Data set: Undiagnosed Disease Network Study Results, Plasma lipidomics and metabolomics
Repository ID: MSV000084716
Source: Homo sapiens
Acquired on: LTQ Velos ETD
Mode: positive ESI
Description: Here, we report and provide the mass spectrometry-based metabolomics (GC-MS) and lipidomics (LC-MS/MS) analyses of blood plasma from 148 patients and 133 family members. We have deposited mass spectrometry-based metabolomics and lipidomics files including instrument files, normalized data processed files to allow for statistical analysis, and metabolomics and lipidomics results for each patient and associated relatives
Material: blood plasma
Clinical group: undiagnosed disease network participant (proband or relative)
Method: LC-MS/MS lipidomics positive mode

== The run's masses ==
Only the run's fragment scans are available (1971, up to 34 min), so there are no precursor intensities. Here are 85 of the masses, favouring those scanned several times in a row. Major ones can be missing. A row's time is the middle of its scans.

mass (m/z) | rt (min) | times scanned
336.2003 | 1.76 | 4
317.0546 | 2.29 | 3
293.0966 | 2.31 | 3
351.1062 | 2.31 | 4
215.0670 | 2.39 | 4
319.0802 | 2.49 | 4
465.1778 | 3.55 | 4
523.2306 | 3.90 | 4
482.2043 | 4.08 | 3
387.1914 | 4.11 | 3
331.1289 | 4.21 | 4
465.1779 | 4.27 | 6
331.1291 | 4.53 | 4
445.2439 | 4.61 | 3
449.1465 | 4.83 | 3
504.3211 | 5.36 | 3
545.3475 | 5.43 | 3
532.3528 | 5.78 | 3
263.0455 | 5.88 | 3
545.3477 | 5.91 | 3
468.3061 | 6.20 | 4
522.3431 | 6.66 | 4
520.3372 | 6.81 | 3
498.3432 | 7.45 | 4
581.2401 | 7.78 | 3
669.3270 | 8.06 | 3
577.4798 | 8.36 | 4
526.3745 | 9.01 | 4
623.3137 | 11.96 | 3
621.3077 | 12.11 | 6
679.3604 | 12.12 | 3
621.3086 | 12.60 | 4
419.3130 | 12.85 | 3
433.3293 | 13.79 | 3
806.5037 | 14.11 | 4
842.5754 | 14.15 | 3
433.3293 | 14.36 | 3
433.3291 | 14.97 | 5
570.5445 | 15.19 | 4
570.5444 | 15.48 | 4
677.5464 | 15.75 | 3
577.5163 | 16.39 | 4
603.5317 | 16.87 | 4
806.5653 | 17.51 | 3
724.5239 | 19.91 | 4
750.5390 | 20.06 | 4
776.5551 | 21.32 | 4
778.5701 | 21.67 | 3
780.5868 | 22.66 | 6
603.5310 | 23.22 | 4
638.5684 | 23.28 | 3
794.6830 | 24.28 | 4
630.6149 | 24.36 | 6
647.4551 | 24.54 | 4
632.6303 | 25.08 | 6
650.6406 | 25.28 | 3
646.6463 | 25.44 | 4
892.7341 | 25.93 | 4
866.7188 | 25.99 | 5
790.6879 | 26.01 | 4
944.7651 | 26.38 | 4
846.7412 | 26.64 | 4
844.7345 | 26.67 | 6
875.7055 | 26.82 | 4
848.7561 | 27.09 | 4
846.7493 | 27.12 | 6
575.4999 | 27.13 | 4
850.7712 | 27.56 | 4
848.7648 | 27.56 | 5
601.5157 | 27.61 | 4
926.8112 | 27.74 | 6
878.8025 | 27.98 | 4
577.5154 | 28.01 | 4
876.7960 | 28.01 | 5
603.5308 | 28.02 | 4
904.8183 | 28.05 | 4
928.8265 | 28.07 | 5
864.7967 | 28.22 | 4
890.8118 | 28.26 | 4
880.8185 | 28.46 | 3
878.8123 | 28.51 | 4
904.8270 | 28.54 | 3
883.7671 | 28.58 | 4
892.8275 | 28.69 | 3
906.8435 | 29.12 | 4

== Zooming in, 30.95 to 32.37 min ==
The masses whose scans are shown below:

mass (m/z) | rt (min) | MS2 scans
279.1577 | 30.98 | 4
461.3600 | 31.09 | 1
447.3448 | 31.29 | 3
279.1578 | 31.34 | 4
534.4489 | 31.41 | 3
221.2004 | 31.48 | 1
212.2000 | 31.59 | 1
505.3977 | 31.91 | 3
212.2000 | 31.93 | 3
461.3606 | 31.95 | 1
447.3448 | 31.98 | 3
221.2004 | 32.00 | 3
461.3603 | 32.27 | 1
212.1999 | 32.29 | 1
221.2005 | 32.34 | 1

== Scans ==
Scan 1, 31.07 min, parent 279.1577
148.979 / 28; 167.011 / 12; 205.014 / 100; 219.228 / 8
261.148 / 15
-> Composition C16H23O4+; not identified further. This scan alone may not settle the call. Some main peaks are unassigned, so the spectrum may be mixed.

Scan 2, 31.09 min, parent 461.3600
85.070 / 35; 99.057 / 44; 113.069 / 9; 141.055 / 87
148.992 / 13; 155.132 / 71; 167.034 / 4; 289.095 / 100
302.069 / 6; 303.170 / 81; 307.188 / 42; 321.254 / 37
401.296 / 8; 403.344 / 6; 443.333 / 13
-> Ion formula probably C29H49O4+. Some main peaks are unassigned, so the spectrum may be mixed.

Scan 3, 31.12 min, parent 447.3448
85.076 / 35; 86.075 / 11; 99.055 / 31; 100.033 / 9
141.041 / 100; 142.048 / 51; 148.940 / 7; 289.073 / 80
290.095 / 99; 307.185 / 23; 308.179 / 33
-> Ion formula probably C28H47O4+. This scan alone may not settle the call. Some main peaks are unassigned, so the spectrum may be mixed.

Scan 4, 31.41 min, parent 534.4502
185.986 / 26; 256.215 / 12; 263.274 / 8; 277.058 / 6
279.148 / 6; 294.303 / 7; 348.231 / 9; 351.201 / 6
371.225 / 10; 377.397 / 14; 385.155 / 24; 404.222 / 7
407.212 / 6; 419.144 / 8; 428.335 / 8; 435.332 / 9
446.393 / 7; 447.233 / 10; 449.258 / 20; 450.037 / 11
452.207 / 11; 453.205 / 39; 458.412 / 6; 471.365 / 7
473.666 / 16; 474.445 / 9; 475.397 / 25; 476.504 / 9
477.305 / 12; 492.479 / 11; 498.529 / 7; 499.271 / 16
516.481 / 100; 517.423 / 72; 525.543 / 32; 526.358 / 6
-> Ion formula probably C33H60NO4+. This scan alone may not settle the call. Some main peaks are unassigned, so the spectrum may be mixed.

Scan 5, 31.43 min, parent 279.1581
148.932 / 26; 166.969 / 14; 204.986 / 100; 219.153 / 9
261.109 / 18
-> Composition C16H23O4+; not identified further. This scan alone may not settle the call. Some main peaks are unassigned, so the spectrum may be mixed.

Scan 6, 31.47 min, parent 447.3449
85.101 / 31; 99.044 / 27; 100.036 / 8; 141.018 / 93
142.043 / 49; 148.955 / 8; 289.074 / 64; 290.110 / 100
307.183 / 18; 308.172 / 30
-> Ion formula probably C28H47O4+. This scan alone may not settle the call. Some main peaks are unassigned, so the spectrum may be mixed.

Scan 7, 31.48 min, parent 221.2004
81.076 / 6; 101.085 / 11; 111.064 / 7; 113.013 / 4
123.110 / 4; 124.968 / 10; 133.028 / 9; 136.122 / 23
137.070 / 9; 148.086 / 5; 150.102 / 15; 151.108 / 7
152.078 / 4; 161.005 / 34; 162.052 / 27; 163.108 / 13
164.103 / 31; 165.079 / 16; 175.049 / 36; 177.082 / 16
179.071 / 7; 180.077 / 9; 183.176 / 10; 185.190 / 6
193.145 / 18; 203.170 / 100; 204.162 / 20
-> No formula scored well. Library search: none.

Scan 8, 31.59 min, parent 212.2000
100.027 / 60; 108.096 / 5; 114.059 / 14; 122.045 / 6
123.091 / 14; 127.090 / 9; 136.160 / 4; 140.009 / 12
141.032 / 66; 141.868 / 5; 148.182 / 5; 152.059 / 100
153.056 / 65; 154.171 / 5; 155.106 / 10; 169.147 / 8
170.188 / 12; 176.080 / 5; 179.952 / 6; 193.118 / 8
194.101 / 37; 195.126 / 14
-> Ion formula probably C13H26NO+. This scan alone may not settle the call. Some main peaks are unassigned, so the spectrum may be mixed.

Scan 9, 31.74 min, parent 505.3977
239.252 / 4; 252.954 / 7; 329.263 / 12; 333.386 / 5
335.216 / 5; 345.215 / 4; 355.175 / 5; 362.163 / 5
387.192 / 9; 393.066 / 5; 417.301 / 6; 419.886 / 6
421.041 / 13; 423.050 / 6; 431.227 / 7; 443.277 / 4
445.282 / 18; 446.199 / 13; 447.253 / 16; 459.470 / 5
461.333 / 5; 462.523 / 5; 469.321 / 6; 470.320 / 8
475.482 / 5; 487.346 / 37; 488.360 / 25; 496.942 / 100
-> Ion formula probably C30H53N2O4+. This scan alone may not settle the call. Some main peaks are unassigned, so the spectrum may be mixed.

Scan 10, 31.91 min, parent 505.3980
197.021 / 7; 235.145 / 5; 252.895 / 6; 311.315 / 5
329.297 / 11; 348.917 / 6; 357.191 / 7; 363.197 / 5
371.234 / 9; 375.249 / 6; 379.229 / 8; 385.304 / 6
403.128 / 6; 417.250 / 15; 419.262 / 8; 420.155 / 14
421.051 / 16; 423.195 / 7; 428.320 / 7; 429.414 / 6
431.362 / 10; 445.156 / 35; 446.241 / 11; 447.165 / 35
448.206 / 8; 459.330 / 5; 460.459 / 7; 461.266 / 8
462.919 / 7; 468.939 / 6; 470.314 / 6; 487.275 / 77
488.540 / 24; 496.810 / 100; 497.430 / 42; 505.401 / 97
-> Ion formula probably C30H53N2O4+. This scan alone may not settle the call. Some main peaks are unassigned, so the spectrum may be mixed.

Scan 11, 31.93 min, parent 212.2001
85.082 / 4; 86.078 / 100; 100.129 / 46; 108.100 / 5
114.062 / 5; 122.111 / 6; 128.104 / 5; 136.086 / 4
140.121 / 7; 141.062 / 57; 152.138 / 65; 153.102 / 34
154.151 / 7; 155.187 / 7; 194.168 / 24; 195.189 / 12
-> Ion formula probably C13H26NO+. This scan alone may not settle the call. Some main peaks are unassigned, so the spectrum may be mixed.

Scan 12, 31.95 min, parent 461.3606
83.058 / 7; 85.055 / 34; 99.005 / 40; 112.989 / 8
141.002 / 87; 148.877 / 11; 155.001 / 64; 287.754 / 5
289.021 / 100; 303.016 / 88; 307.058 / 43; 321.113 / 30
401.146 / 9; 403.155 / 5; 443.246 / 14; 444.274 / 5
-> Ion formula probably C29H49O4+. This ion alone may not settle the call. Some main peaks are unassigned, so the spectrum may be mixed.

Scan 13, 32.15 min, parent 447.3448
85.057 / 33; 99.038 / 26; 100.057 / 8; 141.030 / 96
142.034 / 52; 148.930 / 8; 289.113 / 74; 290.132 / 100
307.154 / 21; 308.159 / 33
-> Ion formula probably C28H47O4+. This scan alone may not settle the call. Some main peaks are unassigned, so the spectrum may be mixed.

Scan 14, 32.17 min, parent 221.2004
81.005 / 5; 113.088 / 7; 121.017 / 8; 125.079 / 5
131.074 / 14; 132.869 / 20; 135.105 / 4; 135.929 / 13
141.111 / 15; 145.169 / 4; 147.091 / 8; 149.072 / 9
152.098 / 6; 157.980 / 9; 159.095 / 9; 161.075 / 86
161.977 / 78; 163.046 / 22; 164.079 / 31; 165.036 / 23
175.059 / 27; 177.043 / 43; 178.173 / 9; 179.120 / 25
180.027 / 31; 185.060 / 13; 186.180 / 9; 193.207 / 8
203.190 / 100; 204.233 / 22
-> Precursor loses H2O to 203.190. No formula scored well. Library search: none.

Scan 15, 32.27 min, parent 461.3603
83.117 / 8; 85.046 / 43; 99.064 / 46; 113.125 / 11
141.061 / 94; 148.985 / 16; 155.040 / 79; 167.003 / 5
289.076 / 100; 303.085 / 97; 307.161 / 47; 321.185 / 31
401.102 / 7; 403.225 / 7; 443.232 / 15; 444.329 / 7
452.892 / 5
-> Ion formula probably C29H49O4+. This ion alone may not settle the call. Some main peaks are unassigned, so the spectrum may be mixed.

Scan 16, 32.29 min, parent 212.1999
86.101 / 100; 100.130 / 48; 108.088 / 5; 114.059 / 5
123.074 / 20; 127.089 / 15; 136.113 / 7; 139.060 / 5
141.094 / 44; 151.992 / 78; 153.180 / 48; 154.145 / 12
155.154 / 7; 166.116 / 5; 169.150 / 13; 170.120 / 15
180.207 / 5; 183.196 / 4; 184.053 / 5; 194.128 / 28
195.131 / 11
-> Ion formula probably C13H26NO+. Some main peaks are unassigned, so the spectrum may be mixed.

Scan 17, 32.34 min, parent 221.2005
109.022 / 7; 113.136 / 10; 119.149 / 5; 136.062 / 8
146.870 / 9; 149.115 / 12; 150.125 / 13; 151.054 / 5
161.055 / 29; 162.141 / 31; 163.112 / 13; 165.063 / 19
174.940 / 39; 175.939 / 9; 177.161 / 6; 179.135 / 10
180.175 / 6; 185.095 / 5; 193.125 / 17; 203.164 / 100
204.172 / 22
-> No formula scored well. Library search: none.

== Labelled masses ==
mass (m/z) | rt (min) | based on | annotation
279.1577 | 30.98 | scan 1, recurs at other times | probably C16H23O4+ (the spectrum may be mixed) (perhaps background, or a peak's tail)
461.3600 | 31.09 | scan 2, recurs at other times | tentatively C29H49O4+ (the spectrum may be mixed) (perhaps background, or a peak's tail)
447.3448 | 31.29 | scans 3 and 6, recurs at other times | tentatively C28H47O4+ (the spectrum may be mixed) (perhaps background, or a peak's tail)
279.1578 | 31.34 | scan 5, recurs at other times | probably C16H23O4+ (the spectrum may be mixed) (perhaps background, or a peak's tail)
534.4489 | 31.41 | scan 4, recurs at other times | tentatively C33H60NO4+ (the spectrum may be mixed) (perhaps background, or a peak's tail)
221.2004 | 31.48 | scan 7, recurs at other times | unknown (perhaps background, or a peak's tail)
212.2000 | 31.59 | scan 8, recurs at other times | tentatively C13H26NO+ (the spectrum may be mixed) (perhaps background, or a peak's tail)
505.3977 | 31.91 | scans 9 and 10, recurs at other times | tentatively C30H53N2O4+ (the spectrum may be mixed) (perhaps background, or a peak's tail)
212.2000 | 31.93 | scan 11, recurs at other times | tentatively C13H26NO+ (the spectrum may be mixed) (perhaps background, or a peak's tail)
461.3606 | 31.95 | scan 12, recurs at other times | tentatively C29H49O4+ (the spectrum may be mixed) (perhaps background, or a peak's tail)
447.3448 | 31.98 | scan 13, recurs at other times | tentatively C28H47O4+ (the spectrum may be mixed) (perhaps background, or a peak's tail)
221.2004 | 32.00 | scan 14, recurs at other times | unknown (perhaps background, or a peak's tail)
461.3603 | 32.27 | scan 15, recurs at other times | tentatively C29H49O4+ (the spectrum may be mixed) (perhaps background, or a peak's tail)
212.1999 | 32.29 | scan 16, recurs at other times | tentatively C13H26NO+ (the spectrum may be mixed) (perhaps background, or a peak's tail)
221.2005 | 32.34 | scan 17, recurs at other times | unknown (perhaps background, or a peak's tail)